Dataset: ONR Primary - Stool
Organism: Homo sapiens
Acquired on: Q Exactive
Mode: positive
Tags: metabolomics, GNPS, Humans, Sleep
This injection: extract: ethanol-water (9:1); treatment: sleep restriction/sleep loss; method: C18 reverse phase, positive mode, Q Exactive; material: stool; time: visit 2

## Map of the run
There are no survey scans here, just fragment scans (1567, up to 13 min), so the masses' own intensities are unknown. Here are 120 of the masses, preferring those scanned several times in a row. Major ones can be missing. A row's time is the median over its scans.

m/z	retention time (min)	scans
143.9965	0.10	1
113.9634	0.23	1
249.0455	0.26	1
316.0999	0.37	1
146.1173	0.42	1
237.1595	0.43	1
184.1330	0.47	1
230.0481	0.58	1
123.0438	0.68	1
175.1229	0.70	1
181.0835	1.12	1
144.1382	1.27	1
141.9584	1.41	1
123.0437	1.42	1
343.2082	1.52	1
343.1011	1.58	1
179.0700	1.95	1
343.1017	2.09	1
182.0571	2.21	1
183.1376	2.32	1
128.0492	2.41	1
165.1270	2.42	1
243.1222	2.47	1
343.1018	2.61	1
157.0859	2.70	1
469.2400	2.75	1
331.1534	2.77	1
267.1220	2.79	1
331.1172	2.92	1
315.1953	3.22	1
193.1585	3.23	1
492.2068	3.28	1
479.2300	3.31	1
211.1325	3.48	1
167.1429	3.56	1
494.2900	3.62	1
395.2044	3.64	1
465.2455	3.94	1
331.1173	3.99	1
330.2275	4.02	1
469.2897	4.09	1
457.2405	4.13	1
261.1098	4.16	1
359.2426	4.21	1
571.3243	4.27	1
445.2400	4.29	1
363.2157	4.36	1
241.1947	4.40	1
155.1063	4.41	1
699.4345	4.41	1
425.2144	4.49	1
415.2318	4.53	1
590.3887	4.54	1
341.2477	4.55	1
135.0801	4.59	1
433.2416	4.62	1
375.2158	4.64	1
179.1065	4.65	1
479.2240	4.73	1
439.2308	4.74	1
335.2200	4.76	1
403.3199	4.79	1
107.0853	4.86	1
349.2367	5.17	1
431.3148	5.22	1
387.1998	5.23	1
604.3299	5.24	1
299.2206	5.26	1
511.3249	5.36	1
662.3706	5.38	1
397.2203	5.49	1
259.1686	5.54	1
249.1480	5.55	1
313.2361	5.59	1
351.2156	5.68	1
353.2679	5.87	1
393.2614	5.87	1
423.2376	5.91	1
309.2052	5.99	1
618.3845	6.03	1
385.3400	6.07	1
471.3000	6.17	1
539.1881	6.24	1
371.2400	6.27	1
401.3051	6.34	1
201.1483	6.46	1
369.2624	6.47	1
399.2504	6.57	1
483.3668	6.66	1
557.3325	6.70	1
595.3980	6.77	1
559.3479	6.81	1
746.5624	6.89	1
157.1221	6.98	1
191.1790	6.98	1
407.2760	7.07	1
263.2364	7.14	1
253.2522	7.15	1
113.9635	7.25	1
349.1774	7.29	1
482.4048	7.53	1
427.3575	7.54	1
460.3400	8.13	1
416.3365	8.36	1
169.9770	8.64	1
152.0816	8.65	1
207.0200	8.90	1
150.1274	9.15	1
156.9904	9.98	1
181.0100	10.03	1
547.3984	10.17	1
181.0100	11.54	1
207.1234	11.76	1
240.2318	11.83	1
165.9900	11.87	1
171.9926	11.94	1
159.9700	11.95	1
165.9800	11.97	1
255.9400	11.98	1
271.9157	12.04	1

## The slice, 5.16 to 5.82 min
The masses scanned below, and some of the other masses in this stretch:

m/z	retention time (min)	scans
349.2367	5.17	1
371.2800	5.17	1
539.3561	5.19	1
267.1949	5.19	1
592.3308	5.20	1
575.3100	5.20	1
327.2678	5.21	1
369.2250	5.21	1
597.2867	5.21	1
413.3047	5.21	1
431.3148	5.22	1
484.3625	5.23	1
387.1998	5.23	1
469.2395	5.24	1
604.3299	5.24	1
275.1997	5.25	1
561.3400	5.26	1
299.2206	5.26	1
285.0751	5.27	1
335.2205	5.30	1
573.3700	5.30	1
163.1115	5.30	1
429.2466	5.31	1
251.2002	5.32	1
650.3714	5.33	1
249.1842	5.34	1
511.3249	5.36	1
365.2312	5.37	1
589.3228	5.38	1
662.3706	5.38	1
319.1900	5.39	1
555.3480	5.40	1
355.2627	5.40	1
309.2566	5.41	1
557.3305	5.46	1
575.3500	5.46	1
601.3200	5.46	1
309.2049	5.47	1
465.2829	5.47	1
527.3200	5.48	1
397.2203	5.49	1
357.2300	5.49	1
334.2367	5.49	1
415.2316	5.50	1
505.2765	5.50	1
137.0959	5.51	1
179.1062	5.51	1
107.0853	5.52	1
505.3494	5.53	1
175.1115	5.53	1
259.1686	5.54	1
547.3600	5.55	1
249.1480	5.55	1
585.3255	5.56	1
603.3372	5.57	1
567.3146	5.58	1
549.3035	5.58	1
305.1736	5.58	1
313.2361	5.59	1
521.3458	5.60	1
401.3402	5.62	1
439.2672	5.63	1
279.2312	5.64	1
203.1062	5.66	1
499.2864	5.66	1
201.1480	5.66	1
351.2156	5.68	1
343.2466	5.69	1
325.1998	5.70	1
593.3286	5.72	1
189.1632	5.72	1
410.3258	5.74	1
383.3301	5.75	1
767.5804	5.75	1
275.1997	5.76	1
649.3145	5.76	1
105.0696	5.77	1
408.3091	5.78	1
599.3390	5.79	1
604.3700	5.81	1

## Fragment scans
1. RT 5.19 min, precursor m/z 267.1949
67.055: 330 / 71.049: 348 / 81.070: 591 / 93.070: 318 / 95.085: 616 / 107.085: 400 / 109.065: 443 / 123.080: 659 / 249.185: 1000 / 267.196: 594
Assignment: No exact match. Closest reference: FA 18:3;O2 ([M+H-H2O]+ 293.2111), shifted by -26.0157 (-C2H2). (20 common, 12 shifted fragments) Ion formula C16H27O3+. The link is tentative.
Peak assignments:
- 67.055: C5H7+
- 71.049: C4H7O+ (C12H20O2 lost)
- 81.070: C6H9+ (C10H18O3 lost)
- 93.070: C7H9+ (C9H18O3 lost)
- 95.085: C7H11+ (C9H16O3 lost)
- 107.085: C8H11+ (C8H16O3 lost)
- 109.065: C7H9O+ (C9H18O2 lost)
- 123.080: C8H11O+ (C8H16O2 lost)
- 249.185: C16H25O2+ (H2O lost)
- 267.196: C16H27O3+ precursor

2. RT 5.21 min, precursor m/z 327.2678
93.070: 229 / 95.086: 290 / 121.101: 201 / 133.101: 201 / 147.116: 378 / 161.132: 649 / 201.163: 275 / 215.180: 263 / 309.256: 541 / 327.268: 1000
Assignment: The ion is C23H35O+. (p = 1.00). Class: Steroids and steroid derivatives.
Peak assignments:
- 93.070: C7H9+
- 95.086: C7H11+
- 121.101: C9H13+
- 133.101: C10H13+ (C13H22O lost)
- 147.116: C11H15+ (C12H20O lost)
- 161.132: C12H17+ (C11H18O lost)
- 201.163: C15H21+ (C8H14O lost)
- 215.180: C16H23+ (C7H12O lost)
- 327.268: C23H35O+ precursor
Candidates for C23H34O [M+H]+, with the chance of each:
- C=C1C=CCC23CCC4C(CCC5CC(O)CCC54C)C2CCC13, p=0.07
- C#CC(C)C1CCC2C3CC=C4CC(O)CCC4(C)C3CCC12C, p=0.06
- CC1CC(O)CC2CCC3=C4CCC5CCCCC5C4=CCC3C12, p=0.03
- none of these, p=0.84

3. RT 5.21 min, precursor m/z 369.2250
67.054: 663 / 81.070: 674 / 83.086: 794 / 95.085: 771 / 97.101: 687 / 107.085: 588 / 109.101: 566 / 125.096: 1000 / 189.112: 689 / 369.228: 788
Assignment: By mass alone: 125.096 C8H13O+, 109.101 C8H13+, 107.085 C8H11+, 97.101 C7H13+, 95.085 C7H11+, 83.086 C6H11+, 81.070 C6H9+, 67.054 C5H7+.

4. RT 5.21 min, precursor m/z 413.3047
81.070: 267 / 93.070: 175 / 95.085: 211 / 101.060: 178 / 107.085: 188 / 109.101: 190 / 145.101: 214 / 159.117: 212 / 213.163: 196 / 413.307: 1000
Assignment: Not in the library, but it fragments like Dehydroeburicoic acid (C=C(CCC(C(=O)O)C1CCC2(C)C3=CCC4C(C)(CCC(O)C4(C)C)C3=CCC12C)C(C)C) offset by -56.0626 = -C4H8. 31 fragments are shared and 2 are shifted. Likely C27H40O3, observed as [M+H]+. The formula is firmer than the structure.
Peak assignments:
- 81.070: C6H9+
- 93.070: C7H9+
- 95.085: C7H11+
- 107.085: C8H11+
- 109.101: C8H13+
- 145.101: C11H13+
- 159.117: C12H15+
- 213.163: C16H21+
- 413.307: C27H41O3+ precursor

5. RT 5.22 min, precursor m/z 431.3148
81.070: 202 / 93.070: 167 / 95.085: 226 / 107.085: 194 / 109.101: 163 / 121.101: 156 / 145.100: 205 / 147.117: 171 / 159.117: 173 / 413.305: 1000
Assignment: The ion is C27H43O4+. (p = 1.00). Class: Steroids and steroid derivatives. May be an in-source fragment.
Peak assignments:
- 81.070: C6H9+
- 93.070: C7H9+
- 95.085: C7H11+
- 107.085: C8H11+
- 109.101: C8H13+
- 121.101: C9H13+
- 145.100: C11H13+
- 147.117: C11H15+
- 159.117: C12H15+
- 413.305: C27H41O3+ (H2O lost)

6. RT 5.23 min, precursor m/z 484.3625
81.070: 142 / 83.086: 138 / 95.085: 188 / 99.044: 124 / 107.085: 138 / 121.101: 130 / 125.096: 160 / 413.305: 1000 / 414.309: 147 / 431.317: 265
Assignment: Ion C27H50NO6+, likely [M+NH4]+ of C27H46O6; structure open. (p = 0.94). Class: Steroids and steroid derivatives.
Peak assignments:
- 81.070: C6H9+
- 83.086: C6H11+
- 95.085: C7H11+
- 99.044: C5H7O2+
- 107.085: C8H11+
- 121.101: C9H13+
- 125.096: C8H13O+
- 413.305: C27H41O3+
Candidates for C27H46O6 [M+NH4]+, with the chance of each:
- CC(CCCC(C)(O)C(=O)O)C1CCC2C3C(O)CC4CC(O)CCC4(C)C3CC(O)C12C, p=0.10
- CC(CCC(O)C(C)C(=O)O)C1CCC2C3C(O)CC4CC(O)CCC4(C)C3CC(O)C12C, p=0.05
- CCC1C(O)C2C(CC(O)C3(C)C(C(C)CC(CO)C(=O)O)CCC23)C2(C)CCC(O)CC12, p=0.05
- none of these, p=0.80

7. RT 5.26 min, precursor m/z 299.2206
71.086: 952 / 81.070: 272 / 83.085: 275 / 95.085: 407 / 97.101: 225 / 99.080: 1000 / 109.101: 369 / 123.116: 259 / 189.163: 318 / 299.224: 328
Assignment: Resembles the [M+H-H2O]+ spectrum of MG 12:0 (m/z 257.2111); the precursor differs by +C2H2O. 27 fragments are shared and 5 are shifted. That gives C17H31O4+. The link is tentative.
Peak assignments:
- 71.086: C5H11+
- 81.070: C6H9+
- 83.085: C6H11+
- 95.085: C7H11+
- 97.101: C7H13+
- 99.080: C6H11O+
- 109.101: C8H13+ (C9H18O4 lost)
- 123.116: C9H15+ (C8H16O4 lost)
- 299.224: C17H31O4+ precursor

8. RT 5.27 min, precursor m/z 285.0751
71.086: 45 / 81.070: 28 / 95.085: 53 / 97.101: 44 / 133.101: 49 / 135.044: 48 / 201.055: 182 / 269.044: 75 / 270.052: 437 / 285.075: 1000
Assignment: Ion C16H13O5+, likely [M+H]+ of C16H12O5; structure open. (p = 1.00).
Peak assignments:
- 135.044: C8H7O2+ (C8H6O3 lost)
- 201.055: C12H9O3+ (C4H4O2 lost)
- 269.044: C15H9O5+ (CH4 lost)
- 270.052: C15H10O5+•
- 285.075: C16H13O5+ precursor
Candidates for C16H12O5 [M+H]+, with the chance of each:
- Galangin 3-methyl ether, COc1c(-c2ccccc2)oc2cc(O)cc(O)c2c1=O, p=0.17
- Bauhiniastatin 1, COc1c(C)c(=O)c2oc3cccc(O)c3ccc=2c1=O, p=0.04
- none of these, p=0.79

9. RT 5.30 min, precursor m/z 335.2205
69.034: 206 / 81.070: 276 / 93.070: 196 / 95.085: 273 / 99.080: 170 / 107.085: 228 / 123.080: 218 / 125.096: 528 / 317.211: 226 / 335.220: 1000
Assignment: Best ion formula, uncertain: C20H31O4+. This scan alone may not settle the call. (p = 0.69).
Peak assignments:
- 69.034: C4H5O+
- 81.070: C6H9+
- 93.070: C7H9+
- 95.085: C7H11+
- 99.080: C6H11O+
- 107.085: C8H11+
- 123.080: C8H11O+
- 125.096: C8H13O+
- 317.211: C20H29O3+ (H2O lost)
- 335.220: C20H31O4+ precursor

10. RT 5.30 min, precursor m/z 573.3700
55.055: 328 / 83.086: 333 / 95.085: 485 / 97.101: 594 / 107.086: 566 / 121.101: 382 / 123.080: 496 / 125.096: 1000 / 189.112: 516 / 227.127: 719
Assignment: Ranked ion formulas (unconfirmed): C34H54O5P+ 0.08. By mass alone: 125.096 C8H13O+, 123.080 C8H11O+, 121.101 C9H13+, 107.086 C8H11+, 97.101 C7H13+, 95.085 C7H11+, 83.086 C6H11+, 55.055 C4H7+.

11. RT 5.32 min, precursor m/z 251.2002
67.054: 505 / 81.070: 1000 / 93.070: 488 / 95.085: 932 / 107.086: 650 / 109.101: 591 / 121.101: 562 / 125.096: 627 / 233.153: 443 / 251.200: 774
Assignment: The ion is C16H27O2+. (p = 1.00).
Peak assignments:
- 67.054: C5H7+ (C11H20O2 lost)
- 81.070: C6H9+ (C10H18O2 lost)
- 93.070: C7H9+ (C9H18O2 lost)
- 95.085: C7H11+ (C9H16O2 lost)
- 107.086: C8H11+ (C8H16O2 lost)
- 109.101: C8H13+ (C8H14O2 lost)
- 121.101: C9H13+ (C7H14O2 lost)
- 125.096: C8H13O+ (C8H14O lost)
- 251.200: C16H27O2+ precursor

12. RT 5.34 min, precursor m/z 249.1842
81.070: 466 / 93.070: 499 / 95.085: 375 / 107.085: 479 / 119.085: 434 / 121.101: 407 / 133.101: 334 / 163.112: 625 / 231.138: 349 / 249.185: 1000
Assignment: The ion is C16H25O2+. (p = 1.00).
Peak assignments:
- 81.070: C6H9+ (C10H16O2 lost)
- 93.070: C7H9+ (C9H16O2 lost)
- 95.085: C7H11+ (C9H14O2 lost)
- 107.085: C8H11+ (C8H14O2 lost)
- 119.085: C9H11+ (C7H14O2 lost)
- 121.101: C9H13+ (C7H12O2 lost)
- 133.101: C10H13+ (C6H12O2 lost)
- 163.112: C11H15O+ (C5H10O lost)
- 249.185: C16H25O2+ precursor

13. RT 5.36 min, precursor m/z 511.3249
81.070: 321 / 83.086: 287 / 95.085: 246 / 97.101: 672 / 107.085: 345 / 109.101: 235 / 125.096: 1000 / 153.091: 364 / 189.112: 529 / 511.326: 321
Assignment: Ion C28H47O8+, likely [M+H]+ of C28H46O8; structure open. (p = 0.75).
Peak assignments:
- 81.070: C6H9+
- 83.086: C6H11+
- 95.085: C7H11+
- 97.101: C7H13+
- 107.085: C8H11+
- 109.101: C8H13+
- 125.096: C8H13O+
- 153.091: C9H13O2+
- 189.112: C9H17O4+
- 511.326: C28H47O8+ precursor

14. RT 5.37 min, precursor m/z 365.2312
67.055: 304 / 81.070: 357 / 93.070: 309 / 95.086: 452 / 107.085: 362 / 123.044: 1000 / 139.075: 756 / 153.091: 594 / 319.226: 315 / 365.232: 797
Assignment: The ion is C21H33O5+. (p = 0.98).
Peak assignments:
- 67.055: C5H7+
- 81.070: C6H9+
- 93.070: C7H9+
- 95.086: C7H11+
- 107.085: C8H11+
- 123.044: C7H7O2+
- 139.075: C8H11O2+
- 153.091: C9H13O2+
- 319.226: C20H31O3+ (CH2O2 lost)
- 365.232: C21H33O5+ precursor

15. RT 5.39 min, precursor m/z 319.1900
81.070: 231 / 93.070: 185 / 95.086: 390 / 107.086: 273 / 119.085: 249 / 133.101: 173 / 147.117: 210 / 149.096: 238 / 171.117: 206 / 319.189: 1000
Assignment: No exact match. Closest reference: FA 18:4;O ([M+H-H2O]+ 275.2006), shifted by +43.9898 (+CO2). (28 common, 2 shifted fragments) That gives C19H27O4+. The link is tentative.
Peak assignments:
- 81.070: C6H9+
- 93.070: C7H9+
- 95.086: C7H11+
- 107.086: C8H11+
- 119.085: C9H11+
- 133.101: C10H13+ (C9H14O4 lost)
- 147.117: C11H15+ (C8H12O4 lost)
- 149.096: C10H13O+ (C9H14O3 lost)
- 171.117: C13H15+ (C6H12O4 lost)
- 319.189: C19H27O4+ precursor

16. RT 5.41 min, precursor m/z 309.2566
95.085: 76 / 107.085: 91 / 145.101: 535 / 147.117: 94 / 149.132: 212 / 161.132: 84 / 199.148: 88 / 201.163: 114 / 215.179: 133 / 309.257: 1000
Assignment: The ion is C23H33+. May be an in-source fragment. (p = 0.97).
Peak assignments:
- 95.085: C7H11+
- 107.085: C8H11+
- 145.101: C11H13+ (C12H20 lost)
- 147.117: C11H15+ (C12H18 lost)
- 149.132: C11H17+ (C12H16 lost)
- 161.132: C12H17+ (C11H16 lost)
- 199.148: C15H19+ (C8H14 lost)
- 201.163: C15H21+ (C8H12 lost)
- 215.179: C16H23+ (C7H10 lost)
- 309.257: C23H33+ precursor

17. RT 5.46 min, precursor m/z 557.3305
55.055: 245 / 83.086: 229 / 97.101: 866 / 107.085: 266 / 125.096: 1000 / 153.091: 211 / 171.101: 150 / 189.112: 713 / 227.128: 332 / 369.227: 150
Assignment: The ion is C29H49O10+. (p = 0.91).
Peak assignments:
- 55.055: C4H7+
- 83.086: C6H11+
- 97.101: C7H13+
- 107.085: C8H11+
- 125.096: C8H13O+
- 153.091: C9H13O2+
- 171.101: C9H15O3+
- 189.112: C9H17O4+
- 227.128: C12H19O4+
- 369.227: C20H33O6+ (C9H16O4 lost)

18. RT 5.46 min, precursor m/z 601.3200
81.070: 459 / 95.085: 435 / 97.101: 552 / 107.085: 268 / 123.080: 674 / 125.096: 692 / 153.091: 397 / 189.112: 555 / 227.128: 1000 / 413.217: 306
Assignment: Ion C30H49O12+, likely [M+H]+ of C30H48O12; structure open. This scan alone may not settle the call. (p = 0.87).
Peak assignments:
- 81.070: C6H9+
- 95.085: C7H11+
- 97.101: C7H13+
- 107.085: C8H11+
- 123.080: C8H11O+
- 125.096: C8H13O+
- 153.091: C9H13O2+
- 189.112: C9H17O4+
- 227.128: C12H19O4+
- 413.217: C21H33O8+ (C9H16O4 lost)

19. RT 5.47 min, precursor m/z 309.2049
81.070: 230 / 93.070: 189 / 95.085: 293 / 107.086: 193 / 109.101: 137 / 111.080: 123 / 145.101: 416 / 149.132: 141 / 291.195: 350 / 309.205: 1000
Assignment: The ion is C18H29O4+. This scan alone may not settle the call. (p = 0.93).
Peak assignments:
- 81.070: C6H9+
- 93.070: C7H9+
- 95.085: C7H11+
- 107.086: C8H11+
- 109.101: C8H13+
- 111.080: C7H11O+ (C11H18O3 lost)
- 145.101: C11H13+ (C7H16O4 lost)
- 149.132: C11H17+ (C7H12O4 lost)
- 291.195: C18H27O3+ (H2O lost)
- 309.205: C18H29O4+ precursor

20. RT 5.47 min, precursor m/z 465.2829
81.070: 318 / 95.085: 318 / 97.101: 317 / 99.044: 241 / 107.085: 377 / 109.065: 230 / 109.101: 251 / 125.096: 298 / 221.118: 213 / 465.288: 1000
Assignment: By mass alone: 125.096 C8H13O+, 109.101 C8H13+, 109.065 C7H9O+, 107.085 C8H11+, 99.044 C5H7O2+, 97.101 C7H13+, 95.085 C7H11+, 81.070 C6H9+.

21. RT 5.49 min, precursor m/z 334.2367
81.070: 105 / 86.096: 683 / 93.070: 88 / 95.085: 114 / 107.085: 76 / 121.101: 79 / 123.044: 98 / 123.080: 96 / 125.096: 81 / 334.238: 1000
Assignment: The ion is C20H32NO3+. (p = 1.00).
Peak assignments:
- 81.070: C6H9+
- 86.096: C5H12N+
- 93.070: C7H9+
- 95.085: C7H11+
- 107.085: C8H11+
- 121.101: C9H13+
- 123.044: C7H7O2+
- 123.080: C8H11O+
- 125.096: C8H13O+
- 334.238: C20H32NO3+ precursor

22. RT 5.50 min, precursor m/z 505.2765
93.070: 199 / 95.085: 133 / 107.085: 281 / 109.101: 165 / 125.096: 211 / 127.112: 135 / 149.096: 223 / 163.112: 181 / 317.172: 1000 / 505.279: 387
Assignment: Ion C26H42NaO8+, likely [M+Na]+ of C26H42O8; structure open. (p = 0.93).
Peak assignments:
- 93.070: C7H9+
- 95.085: C7H11+
- 107.085: C8H11+
- 109.101: C8H13+
- 125.096: C8H13O+
- 127.112: C8H15O+
- 149.096: C10H13O+
- 163.112: C11H15O+
- 317.172: C17H26NaO4+ (C9H16O4 lost)
- 505.279: C26H42NaO8+ precursor

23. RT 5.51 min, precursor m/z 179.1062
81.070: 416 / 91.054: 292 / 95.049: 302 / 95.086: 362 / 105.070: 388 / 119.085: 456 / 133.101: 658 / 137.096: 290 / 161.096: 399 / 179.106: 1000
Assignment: Ion C11H15O2+, likely [M+H]+ of C11H14O2; structure open. (p = 0.74).
Peak assignments:
- 81.070: C6H9+ (C5H6O2 lost)
- 91.054: C7H7+ (C4H8O2 lost)
- 95.049: C6H7O+ (C5H8O lost)
- 95.086: C7H11+ (C4H4O2 lost)
- 105.070: C8H9+ (C3H6O2 lost)
- 119.085: C9H11+ (C2H4O2 lost)
- 133.101: C10H13+ (CH2O2 lost)
- 137.096: C9H13O+ (C2H2O lost)
- 161.096: C11H13O+ (H2O lost)
- 179.106: C11H15O2+ precursor
Candidates, with the chance of each:
- Loliolide, CC1(C)CC(O)CC2(C)OC(=O)C=C12 as [M+H-H2O]+, p=0.19
- 4a,7-dimethyl-6,8a-dihydro-5H-chromen-2-one, CC1=CC2OC(=O)C=CC2(C)CC1 as [M+H]+, p=0.04
- none of these, p=0.77

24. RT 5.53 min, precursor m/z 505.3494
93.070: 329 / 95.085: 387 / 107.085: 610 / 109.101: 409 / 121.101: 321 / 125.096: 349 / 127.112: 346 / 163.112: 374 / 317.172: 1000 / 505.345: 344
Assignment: Ranked ion formulas (unconfirmed): C28H50NaO6+ 0.16. By mass alone: 163.112 C11H15O+, 127.112 C8H15O+, 125.096 C8H13O+, 121.101 C9H13+, 109.101 C8H13+, 107.085 C8H11+, 95.085 C7H11+, 93.070 C7H9+.

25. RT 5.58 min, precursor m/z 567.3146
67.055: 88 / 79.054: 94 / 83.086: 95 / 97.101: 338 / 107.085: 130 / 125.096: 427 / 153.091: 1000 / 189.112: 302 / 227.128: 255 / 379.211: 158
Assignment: Best ion formula, uncertain: C30H47O10+. Another ion of the same compound would help confirm this. (p = 0.84).
Peak assignments:
- 67.055: C5H7+
- 79.054: C6H7+
- 83.086: C6H11+
- 97.101: C7H13+
- 107.085: C8H11+
- 125.096: C8H13O+
- 153.091: C9H13O2+
- 189.112: C9H17O4+
- 227.128: C12H19O4+
- 379.211: C21H31O6+ (C9H16O4 lost)

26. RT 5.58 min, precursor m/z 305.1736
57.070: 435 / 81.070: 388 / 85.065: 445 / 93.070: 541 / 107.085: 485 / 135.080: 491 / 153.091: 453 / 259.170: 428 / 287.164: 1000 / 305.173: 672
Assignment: The ion is C18H25O4+. (p = 1.00).
Peak assignments:
- 57.070: C4H9+
- 81.070: C6H9+
- 85.065: C5H9O+
- 93.070: C7H9+
- 107.085: C8H11+ (C10H14O4 lost)
- 135.080: C9H11O+ (C9H14O3 lost)
- 153.091: C9H13O2+ (C9H12O2 lost)
- 259.170: C17H23O2+ (CH2O2 lost)
- 287.164: C18H23O3+ (H2O lost)
- 305.173: C18H25O4+ precursor

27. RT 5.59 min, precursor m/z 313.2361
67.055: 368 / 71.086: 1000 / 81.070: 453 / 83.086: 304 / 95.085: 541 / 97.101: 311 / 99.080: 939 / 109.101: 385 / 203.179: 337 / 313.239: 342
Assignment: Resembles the [M+H-H2O]+ spectrum of MG 16:1 (m/z 311.2581); the precursor differs by +O -CH2. 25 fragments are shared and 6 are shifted. That gives C18H33O4+. The scaffold is a hypothesis.
Peak assignments:
- 67.055: C5H7+
- 71.086: C5H11+
- 81.070: C6H9+
- 83.086: C6H11+
- 95.085: C7H11+
- 97.101: C7H13+
- 99.080: C6H11O+
- 109.101: C8H13+
- 313.239: C18H33O4+ precursor

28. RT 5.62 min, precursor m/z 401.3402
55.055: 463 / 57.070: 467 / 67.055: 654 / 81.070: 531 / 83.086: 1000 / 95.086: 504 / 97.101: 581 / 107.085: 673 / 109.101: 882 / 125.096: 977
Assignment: The ion is C27H45O2+. (p = 1.00). Class: Steroids and steroid derivatives.
Peak assignments:
- 55.055: C4H7+
- 57.070: C4H9+
- 67.055: C5H7+
- 81.070: C6H9+
- 83.086: C6H11+
- 95.086: C7H11+
- 97.101: C7H13+
- 107.085: C8H11+
- 109.101: C8H13+
- 125.096: C8H13O+

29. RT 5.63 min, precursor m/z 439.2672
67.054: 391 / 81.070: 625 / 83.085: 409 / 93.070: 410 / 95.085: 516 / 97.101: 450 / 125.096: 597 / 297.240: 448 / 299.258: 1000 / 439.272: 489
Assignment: Best ion formula, uncertain: C24H39O7+. (p = 0.74).
Peak assignments:
- 67.054: C5H7+
- 81.070: C6H9+
- 83.085: C6H11+
- 93.070: C7H9+
- 95.085: C7H11+
- 97.101: C7H13+
- 125.096: C8H13O+
- 299.258: C18H35O3+ (C6H4O4 lost)
- 439.272: C24H39O7+ precursor

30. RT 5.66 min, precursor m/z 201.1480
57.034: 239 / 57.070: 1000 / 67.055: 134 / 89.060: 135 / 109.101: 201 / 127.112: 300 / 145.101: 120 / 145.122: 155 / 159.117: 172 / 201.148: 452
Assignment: The ion is C11H21O3+. (p = 1.00).
Peak assignments:
- 57.034: C3H5O+ (C8H16O2 lost)
- 57.070: C4H9+ (C7H12O3 lost)
- 67.055: C5H7+ (C6H14O3 lost)
- 109.101: C8H13+ (C3H8O3 lost)
- 127.112: C8H15O+ (C3H6O2 lost)
- 145.122: C8H17O2+ (C3H4O lost)
- 201.148: C11H21O3+ precursor

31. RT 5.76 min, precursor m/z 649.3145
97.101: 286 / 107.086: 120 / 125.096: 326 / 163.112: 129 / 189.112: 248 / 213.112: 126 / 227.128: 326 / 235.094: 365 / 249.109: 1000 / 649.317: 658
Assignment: By mass alone: 163.112 C11H15O+, 125.096 C8H13O+, 107.086 C8H11+, 97.101 C7H13+.

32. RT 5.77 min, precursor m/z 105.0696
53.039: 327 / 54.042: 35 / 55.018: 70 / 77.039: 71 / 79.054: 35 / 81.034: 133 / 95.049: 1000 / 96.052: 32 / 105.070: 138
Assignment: The ion is C8H9+.

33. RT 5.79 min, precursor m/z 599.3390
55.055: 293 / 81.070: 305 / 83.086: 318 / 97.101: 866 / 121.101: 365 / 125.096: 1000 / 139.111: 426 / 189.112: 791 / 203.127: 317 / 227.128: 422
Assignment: Best ion formula, uncertain: C31H51O11+. (p = 0.61).
Peak assignments:
- 55.055: C4H7+
- 81.070: C6H9+
- 83.086: C6H11+
- 97.101: C7H13+
- 121.101: C9H13+
- 125.096: C8H13O+
- 139.111: C9H15O+
- 189.112: C9H17O4+
- 203.127: C10H19O4+
- 227.128: C12H19O4+

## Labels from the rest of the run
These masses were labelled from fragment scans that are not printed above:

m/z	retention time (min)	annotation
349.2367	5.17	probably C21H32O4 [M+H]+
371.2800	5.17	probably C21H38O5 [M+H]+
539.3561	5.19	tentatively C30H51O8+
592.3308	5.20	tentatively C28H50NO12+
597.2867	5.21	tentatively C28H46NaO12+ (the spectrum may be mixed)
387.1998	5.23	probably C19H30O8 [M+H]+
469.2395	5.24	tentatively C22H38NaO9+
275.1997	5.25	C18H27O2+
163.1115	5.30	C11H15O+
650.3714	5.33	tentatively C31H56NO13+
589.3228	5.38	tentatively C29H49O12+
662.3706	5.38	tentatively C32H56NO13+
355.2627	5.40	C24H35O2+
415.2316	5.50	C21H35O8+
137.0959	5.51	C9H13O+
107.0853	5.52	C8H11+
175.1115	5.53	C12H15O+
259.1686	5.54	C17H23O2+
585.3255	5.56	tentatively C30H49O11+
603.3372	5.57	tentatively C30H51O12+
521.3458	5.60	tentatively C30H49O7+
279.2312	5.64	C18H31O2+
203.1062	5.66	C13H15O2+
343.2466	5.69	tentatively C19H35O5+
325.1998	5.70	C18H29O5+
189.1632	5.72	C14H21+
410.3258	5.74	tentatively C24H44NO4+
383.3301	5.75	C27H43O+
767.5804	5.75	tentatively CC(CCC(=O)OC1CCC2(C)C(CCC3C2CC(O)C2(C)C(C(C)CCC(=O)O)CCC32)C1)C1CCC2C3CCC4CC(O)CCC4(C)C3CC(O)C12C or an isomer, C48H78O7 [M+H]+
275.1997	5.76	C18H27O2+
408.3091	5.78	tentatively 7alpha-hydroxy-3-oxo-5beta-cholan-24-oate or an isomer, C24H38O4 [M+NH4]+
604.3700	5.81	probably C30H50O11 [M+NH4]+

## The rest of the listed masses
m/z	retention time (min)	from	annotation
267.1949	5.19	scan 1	C16H27O3+
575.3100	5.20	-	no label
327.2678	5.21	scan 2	C23H35O+
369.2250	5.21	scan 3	no label
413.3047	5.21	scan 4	probably C27H40O3 [M+H]+
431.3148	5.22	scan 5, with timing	probably [M+H-2H2O]+ of the molecule that gives 484.3625 (C27H46O6)
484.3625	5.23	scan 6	probably C27H46O6 [M+NH4]+
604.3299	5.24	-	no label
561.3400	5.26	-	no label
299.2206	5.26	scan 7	C17H31O4+
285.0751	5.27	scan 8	probably C16H12O5 [M+H]+
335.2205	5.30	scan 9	tentatively C20H31O4+
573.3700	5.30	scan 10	no label
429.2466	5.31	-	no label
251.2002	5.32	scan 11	C16H27O2+
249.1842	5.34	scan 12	C16H25O2+
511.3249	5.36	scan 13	probably C28H46O8 [M+H]+
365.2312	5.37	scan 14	C21H33O5+
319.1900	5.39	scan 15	C19H27O4+
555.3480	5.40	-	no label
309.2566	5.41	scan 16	probably C23H33+
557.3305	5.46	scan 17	C29H49O10+
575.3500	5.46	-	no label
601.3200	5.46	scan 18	probably C30H48O12 [M+H]+
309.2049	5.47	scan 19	probably C18H29O4+
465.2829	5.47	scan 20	no label
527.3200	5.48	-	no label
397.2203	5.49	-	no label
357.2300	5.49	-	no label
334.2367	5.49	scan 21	C20H32NO3+
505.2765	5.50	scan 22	probably C26H42O8 [M+Na]+
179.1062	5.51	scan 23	probably C11H14O2 [M+H]+
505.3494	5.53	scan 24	no label
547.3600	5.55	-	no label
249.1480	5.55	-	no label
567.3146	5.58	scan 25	tentatively C30H47O10+
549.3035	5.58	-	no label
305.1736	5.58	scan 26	C18H25O4+
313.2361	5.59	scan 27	C18H33O4+
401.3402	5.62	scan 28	C27H45O2+
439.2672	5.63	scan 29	tentatively C24H39O7+
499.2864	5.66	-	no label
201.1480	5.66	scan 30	C11H21O3+
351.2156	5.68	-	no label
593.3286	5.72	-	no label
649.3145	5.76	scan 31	no label
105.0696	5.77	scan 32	probably C8H9+
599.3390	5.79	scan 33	tentatively C31H51O11+

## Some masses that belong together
- At 5.23 min, 2 masses probably come from one molecule, C27H46O6: 484.3625 [M+NH4]+ and 431.3148 [M+H-2H2O]+.